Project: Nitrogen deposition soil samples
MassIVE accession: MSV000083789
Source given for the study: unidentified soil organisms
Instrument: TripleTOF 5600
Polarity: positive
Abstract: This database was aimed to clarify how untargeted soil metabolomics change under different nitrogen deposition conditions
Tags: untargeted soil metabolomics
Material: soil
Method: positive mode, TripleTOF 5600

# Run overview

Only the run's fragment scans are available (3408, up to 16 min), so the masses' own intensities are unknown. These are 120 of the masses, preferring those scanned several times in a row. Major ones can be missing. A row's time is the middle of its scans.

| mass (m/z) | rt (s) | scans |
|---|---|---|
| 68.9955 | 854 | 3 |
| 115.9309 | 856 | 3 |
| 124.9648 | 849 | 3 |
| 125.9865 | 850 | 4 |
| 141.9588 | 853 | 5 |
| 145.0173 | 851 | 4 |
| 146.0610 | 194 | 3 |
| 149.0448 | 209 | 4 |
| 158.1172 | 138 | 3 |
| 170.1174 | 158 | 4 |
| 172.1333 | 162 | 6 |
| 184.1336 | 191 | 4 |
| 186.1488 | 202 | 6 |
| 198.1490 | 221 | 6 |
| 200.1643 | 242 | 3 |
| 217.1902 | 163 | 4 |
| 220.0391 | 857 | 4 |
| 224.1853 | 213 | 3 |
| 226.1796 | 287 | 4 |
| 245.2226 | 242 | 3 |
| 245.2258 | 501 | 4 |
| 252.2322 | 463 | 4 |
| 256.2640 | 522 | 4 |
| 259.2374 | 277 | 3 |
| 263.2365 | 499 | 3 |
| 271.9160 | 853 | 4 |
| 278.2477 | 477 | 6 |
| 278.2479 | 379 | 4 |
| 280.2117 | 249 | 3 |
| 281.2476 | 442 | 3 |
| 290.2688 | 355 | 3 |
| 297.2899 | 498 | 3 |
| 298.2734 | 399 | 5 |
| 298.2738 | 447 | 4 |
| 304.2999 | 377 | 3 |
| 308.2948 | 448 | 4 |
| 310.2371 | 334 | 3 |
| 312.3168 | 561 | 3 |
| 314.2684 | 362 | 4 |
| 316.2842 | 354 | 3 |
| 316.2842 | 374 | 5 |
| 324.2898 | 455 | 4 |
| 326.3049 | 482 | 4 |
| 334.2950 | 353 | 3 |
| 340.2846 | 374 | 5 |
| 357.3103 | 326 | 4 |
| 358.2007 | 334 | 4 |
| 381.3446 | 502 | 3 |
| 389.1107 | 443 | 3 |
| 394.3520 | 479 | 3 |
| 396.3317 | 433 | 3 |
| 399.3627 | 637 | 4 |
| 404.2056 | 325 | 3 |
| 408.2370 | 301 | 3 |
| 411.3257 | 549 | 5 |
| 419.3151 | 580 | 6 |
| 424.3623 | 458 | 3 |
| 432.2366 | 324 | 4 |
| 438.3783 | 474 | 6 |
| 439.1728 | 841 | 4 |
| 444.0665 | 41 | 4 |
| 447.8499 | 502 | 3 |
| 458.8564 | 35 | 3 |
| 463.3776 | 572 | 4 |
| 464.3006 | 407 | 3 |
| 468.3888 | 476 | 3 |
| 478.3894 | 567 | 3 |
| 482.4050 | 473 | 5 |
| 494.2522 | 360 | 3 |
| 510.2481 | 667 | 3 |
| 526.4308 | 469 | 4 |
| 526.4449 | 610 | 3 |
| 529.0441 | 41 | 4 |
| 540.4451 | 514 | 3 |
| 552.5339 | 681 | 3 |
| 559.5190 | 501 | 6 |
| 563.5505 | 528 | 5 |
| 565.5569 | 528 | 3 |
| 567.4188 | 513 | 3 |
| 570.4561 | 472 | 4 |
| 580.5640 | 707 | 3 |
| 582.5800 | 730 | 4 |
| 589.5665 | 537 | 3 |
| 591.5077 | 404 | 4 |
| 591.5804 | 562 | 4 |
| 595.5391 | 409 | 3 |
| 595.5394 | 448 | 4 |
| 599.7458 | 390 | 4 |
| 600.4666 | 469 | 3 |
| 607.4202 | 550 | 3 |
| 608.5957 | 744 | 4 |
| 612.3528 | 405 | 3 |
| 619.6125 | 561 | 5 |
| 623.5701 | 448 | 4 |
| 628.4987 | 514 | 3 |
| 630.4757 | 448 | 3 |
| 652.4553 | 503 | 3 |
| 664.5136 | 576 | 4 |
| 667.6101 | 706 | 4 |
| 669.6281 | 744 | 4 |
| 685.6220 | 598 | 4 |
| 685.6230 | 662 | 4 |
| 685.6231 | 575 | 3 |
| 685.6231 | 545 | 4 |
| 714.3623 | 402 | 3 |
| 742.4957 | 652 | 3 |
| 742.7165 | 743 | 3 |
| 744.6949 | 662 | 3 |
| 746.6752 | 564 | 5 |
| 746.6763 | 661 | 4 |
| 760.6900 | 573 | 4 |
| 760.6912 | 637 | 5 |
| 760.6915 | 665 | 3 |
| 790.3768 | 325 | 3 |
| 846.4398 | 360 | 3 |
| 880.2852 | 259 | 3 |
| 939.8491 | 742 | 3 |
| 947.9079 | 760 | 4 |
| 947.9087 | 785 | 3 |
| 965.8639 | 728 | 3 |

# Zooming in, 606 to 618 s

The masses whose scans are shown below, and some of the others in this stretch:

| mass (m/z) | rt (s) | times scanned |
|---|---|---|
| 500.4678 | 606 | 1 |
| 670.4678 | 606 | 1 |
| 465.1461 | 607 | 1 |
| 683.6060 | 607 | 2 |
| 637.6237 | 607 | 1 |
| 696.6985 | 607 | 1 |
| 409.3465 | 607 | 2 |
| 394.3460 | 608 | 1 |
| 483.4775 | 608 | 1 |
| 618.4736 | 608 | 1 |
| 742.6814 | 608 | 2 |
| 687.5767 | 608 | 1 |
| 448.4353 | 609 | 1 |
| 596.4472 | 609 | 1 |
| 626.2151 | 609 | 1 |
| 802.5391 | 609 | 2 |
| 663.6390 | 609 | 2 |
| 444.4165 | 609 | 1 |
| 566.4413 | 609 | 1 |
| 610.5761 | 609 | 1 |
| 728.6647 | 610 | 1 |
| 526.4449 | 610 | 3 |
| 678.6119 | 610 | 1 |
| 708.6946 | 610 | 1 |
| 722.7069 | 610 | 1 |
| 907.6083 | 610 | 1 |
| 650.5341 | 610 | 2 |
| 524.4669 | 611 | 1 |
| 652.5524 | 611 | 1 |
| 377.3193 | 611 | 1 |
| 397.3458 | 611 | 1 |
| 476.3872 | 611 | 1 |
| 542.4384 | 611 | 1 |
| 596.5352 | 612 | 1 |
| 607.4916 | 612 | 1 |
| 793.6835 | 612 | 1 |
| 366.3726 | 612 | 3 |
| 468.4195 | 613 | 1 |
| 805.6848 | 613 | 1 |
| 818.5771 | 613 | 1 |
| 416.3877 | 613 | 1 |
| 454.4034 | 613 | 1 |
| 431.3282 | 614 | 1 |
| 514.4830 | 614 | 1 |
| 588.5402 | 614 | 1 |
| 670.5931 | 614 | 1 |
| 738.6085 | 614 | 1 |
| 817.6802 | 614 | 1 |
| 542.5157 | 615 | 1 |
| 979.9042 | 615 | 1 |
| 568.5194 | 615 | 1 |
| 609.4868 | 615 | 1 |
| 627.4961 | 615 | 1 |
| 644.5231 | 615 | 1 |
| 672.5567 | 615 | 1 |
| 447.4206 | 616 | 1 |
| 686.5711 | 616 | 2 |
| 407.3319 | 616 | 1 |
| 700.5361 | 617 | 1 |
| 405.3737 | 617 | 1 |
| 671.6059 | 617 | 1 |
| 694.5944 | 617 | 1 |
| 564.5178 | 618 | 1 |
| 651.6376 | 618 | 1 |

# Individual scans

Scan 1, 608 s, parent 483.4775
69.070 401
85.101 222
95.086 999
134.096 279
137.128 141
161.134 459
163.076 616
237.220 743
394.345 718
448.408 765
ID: Best ion formula, uncertain: C31H63O3+. This scan alone may not settle the call.

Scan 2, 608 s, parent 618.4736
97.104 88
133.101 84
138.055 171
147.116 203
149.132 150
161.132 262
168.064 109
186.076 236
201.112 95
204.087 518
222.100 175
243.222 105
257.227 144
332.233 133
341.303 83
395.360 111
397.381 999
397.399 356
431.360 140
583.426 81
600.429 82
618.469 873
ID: By mass alone: 149.132 C11H17+, 133.101 C10H13+.

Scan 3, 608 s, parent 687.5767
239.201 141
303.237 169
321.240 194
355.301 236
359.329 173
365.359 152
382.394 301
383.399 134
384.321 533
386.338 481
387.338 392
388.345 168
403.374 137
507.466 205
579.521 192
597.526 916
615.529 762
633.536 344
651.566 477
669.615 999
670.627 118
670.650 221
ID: Not annotated.

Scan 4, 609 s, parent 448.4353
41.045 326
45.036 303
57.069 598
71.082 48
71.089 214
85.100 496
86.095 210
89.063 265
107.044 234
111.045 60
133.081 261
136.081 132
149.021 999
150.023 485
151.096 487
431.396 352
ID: Best ion formula, uncertain: C26H58NO4+.

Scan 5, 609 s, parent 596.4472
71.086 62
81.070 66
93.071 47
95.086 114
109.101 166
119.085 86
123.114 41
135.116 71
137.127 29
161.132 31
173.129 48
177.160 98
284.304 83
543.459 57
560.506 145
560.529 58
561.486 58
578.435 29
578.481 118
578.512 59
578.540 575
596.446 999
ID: Best ion formula, uncertain: C32H63NNaO7+. This ion alone may not settle the call.

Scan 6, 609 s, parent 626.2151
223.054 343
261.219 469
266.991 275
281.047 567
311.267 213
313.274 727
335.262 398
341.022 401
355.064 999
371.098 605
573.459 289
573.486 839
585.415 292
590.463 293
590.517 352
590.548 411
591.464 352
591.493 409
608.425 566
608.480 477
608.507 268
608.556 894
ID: Not annotated.

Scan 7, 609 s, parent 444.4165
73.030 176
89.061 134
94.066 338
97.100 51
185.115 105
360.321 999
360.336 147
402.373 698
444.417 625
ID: By mass alone: 94.066 C6H8N+, 73.030 C3H5O2+.

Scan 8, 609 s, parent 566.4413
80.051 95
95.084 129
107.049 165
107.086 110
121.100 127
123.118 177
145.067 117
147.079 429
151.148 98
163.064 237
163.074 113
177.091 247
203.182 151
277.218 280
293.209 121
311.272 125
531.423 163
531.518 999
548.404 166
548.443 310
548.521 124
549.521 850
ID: By mass alone: 151.148 C11H19+, 123.118 C9H15+, 107.086 C8H11+.

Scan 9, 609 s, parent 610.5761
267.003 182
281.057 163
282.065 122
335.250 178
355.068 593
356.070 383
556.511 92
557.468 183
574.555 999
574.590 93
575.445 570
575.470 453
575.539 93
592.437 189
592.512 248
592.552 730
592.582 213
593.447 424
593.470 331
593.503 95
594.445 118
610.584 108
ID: A weak lead: Cer 38:1;O3, C38H75NO4, [M+H]+. Some main peaks are unassigned, so the spectrum may be mixed.

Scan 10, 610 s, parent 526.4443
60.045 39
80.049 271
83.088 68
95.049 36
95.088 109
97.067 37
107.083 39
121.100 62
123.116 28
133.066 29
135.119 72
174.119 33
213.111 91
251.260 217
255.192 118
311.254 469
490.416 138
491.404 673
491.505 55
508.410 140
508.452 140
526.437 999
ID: By mass alone: 80.049 C5H6N+, 60.045 C2H6NO+.

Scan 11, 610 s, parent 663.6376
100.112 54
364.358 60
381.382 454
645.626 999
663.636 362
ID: Best ion formula, uncertain: C42H83N2O3+. Likely class: Fatty Acyls.
Assigned peaks: 663.636 C42H83N2O3+ precursor | 645.626 C42H81N2O2+ loss of H2O | 381.382 C24H49N2O+ | 364.358 C24H46NO+ | 100.112 C6H14N+

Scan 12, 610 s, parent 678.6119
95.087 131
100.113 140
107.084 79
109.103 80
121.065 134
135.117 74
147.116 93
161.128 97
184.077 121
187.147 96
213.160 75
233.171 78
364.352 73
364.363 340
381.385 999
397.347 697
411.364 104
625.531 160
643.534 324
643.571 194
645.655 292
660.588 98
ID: By mass alone: 147.116 C11H15+, 135.117 C10H15+, 100.113 C6H14N+, 95.087 C7H11+.

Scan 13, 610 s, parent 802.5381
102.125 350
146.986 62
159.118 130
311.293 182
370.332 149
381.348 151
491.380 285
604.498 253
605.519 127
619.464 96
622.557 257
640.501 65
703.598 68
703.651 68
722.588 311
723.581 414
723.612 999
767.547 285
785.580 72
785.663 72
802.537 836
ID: Best ion formula, uncertain: C44H78NNaO8P+. This ion alone may not settle the call.
Assigned peaks: 802.537 C44H78NNaO8P+ precursor | 723.581 C44H78NNaO5+• | 370.332 C22H44NO3+ | 159.118 C12H15+

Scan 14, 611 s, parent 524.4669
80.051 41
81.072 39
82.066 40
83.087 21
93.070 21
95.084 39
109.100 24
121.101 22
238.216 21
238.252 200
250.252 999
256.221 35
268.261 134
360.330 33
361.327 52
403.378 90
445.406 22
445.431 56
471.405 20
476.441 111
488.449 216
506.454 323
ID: A weak lead: Cer 32:2;O3, C32H61NO4, [M+H]+.
Assigned peaks: 506.454 C32H60NO3+ loss of H2O | 488.449 C32H58NO2+ loss of 2 H2O | 403.378 C24H51O4+ | 250.252 C17H32N+ | 238.252 C16H32N+

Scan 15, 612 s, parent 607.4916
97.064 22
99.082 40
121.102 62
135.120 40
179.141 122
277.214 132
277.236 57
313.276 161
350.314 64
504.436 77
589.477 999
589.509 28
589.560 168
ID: Best ion formula, uncertain: C37H67O6+. This scan alone may not settle the call.

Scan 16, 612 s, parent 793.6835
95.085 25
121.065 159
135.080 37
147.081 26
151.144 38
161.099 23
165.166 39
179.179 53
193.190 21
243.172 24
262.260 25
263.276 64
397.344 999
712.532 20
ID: Best ion formula, uncertain: C56H89O2+. This ion alone may not settle the call.

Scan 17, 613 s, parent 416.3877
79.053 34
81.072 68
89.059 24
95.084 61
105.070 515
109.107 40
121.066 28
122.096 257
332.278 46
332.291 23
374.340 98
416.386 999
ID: Neutral losses: C3H6 to 374.340. Formula candidates: C28H50NO+, score 0.87. Top candidate: [M+H]+ of C28H49NO. If C28H50NO+: fragment formulas: 374.340 C25H44NO+, 122.096 C8H12N+, 105.070 C8H9+.

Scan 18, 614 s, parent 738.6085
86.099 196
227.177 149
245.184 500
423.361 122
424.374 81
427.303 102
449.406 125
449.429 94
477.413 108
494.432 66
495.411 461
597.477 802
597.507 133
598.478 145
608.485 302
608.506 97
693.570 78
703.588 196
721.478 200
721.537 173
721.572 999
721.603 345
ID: Ion C41H80N5O6+, likely [M+NH4]+ of C41H76N4O6; structure open. This scan alone may not settle the call.
Structure candidates for C41H76N4O6 [M+NH4]+, most likely first: CC(C)CCCCCCCCCCCC1CC(=O)NC(CC(C)C)C(=O)NC(CC(C)C)C(=O)NC(CC(C)C)C(=O)NC(CC(C)C)C(=O)O1 (in silico) 0.05 | CCCCCCCCCCCCCCC1CC(=O)NC(CC(C)C)C(=O)NC(CC(C)C)C(=O)NC(CC(C)C)C(=O)NC(CC(C)C)C(=O)O1 (in silico) 0.05 | other 0.90
Assigned peaks: 608.485 C34H64N4O5+• | 597.507 C36H69O6+ | 597.477 C38H63NO4+• | 495.411 C24H55N4O6+ | 494.432 C29H56N3O3+ | 477.413 C27H57O6+ | 449.406 C23H53N4O4+ | 427.303 C22H41N3O5+• | 423.361 C25H47N2O3+ | 227.177 C12H23N2O2+

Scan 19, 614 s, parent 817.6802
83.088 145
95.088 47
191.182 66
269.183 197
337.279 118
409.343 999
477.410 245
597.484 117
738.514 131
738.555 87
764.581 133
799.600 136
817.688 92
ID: Best ion formula, uncertain: C58H89O2+. This scan alone may not settle the call.

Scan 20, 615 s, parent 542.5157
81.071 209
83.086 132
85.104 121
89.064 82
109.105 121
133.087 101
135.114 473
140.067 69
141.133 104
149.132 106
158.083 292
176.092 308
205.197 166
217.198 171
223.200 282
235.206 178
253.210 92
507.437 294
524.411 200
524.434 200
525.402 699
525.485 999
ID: Best ion formula, uncertain: C33H68NO4+.

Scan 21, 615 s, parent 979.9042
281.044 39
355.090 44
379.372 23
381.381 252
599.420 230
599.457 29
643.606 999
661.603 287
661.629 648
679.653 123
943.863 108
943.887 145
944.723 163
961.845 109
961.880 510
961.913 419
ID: Best ion formula, uncertain: C65H119O5+.

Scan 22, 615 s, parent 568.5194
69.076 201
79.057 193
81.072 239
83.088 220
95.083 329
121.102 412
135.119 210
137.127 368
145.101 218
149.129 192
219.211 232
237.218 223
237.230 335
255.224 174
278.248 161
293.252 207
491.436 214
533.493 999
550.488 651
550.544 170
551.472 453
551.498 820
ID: By mass alone: 145.101 C11H13+, 121.102 C9H13+.

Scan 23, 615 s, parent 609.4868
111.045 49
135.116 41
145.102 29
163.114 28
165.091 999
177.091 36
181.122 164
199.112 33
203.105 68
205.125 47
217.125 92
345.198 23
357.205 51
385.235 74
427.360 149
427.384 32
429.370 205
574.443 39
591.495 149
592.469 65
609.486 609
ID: Composition C40H65O4+; not identified further.
Assigned peaks: 609.486 C40H65O4+ precursor | 427.360 C29H47O2+ | 385.235 C24H33O4+ | 357.205 C22H29O4+ | 181.122 C11H17O2+ | 165.091 C10H13O2+ | 135.116 C10H15+

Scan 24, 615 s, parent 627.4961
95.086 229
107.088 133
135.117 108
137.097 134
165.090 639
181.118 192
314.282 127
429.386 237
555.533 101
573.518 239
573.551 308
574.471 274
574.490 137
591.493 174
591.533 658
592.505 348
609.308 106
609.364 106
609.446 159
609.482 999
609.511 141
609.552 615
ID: Composition C40H67O5+; not identified further. This ion alone may not settle the call.

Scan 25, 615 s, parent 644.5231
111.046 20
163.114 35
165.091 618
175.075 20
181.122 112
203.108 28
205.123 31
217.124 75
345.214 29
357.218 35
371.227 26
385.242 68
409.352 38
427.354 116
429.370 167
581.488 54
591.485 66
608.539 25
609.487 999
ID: Ion C40H70NO5+, likely [M+NH4]+ of C40H66O5; structure open. Likely class: Prenol lipids.
Assigned peaks: 609.487 C40H65O4+ loss of H2O + NH3 | 181.122 C11H17O2+ | 165.091 C10H13O2+

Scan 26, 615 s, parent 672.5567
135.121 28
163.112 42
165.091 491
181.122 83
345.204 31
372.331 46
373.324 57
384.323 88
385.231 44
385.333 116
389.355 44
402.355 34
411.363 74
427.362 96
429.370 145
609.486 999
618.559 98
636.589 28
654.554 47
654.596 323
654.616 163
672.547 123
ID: Best ion formula, uncertain: C42H74NO5+.
Assigned peaks: 609.486 C40H65O4+ | 429.370 C29H49O2+ | 411.363 C29H47O+ | 385.333 C23H45O4+ | 181.122 C11H17O2+ | 165.091 C10H13O2+ | 163.112 C11H15O+

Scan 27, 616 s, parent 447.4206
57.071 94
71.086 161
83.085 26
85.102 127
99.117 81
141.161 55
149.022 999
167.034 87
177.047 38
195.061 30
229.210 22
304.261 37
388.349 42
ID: By mass alone: 99.117 C7H15+, 71.086 C5H11+, 57.071 C4H9+.

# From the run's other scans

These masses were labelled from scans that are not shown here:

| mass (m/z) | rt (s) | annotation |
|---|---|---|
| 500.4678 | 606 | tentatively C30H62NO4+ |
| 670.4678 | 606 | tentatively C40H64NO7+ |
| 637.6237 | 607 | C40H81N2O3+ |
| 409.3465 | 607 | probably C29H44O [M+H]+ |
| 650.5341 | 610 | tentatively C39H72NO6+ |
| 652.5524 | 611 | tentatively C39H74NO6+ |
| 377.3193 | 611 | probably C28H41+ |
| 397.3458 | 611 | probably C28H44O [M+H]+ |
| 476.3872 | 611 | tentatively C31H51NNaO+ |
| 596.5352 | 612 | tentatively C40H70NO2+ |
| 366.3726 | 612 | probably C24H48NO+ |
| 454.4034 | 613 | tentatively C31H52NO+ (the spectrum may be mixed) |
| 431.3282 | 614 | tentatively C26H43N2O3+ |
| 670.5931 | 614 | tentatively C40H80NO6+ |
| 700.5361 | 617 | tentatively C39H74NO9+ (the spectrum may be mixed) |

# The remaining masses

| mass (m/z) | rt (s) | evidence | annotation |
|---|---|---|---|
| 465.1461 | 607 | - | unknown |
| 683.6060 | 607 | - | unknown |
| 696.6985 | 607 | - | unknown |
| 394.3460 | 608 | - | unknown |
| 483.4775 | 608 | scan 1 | tentatively C31H63O3+ |
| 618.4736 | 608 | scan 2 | unknown |
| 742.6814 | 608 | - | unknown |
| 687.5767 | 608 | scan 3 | unknown |
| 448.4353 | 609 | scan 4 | tentatively C26H58NO4+ |
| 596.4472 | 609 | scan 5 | tentatively C32H63NNaO7+ |
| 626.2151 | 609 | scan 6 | unknown |
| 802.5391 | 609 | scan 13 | tentatively C44H78NNaO8P+ |
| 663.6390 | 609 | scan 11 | tentatively C42H83N2O3+ |
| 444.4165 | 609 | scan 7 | unknown |
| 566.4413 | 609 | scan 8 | unknown |
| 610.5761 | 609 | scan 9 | tentatively Cer 38:1;O3, C38H75NO4 [M+H]+ (the spectrum may be mixed) |
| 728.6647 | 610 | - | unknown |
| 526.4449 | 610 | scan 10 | unknown |
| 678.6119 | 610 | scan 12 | unknown |
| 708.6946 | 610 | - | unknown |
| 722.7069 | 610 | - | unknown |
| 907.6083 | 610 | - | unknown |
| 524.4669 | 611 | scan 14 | tentatively Cer 32:2;O3, C32H61NO4 [M+H]+ |
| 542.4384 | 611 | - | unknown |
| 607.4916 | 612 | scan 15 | tentatively C37H67O6+ |
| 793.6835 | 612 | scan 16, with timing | probably [2M+H]+ of the molecule that gives 397.3458 (C28H44O) |
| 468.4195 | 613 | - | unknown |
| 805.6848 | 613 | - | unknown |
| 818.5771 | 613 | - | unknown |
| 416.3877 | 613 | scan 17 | unknown |
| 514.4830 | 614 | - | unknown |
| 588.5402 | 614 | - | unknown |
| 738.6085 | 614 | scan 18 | probably C41H76N4O6 [M+NH4]+ |
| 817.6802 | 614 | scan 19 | tentatively C58H89O2+ |
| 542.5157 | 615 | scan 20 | tentatively C33H68NO4+ |
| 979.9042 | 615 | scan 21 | tentatively C65H119O5+ |
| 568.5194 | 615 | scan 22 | unknown |
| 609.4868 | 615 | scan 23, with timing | probably [M+H-H2O]+ of the molecule that gives 644.5231 (C40H66O5) |
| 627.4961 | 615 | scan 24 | probably C40H67O5+ |
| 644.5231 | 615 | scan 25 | probably C40H66O5 [M+NH4]+ |
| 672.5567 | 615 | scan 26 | tentatively C42H74NO5+ |
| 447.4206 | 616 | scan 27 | unknown |
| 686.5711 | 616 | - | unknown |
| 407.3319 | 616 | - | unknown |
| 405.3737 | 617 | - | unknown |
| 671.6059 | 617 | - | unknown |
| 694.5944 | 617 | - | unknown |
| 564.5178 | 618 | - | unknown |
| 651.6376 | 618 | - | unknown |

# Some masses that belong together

- At 611 s, 2 masses probably come from one molecule, C28H44O: 397.3458 [M+H]+ and 793.6835 [2M+H]+.
- At 615 s, 2 masses probably come from one molecule, C40H66O5: 644.5231 [M+NH4]+ and 609.4868 [M+H-H2O]+.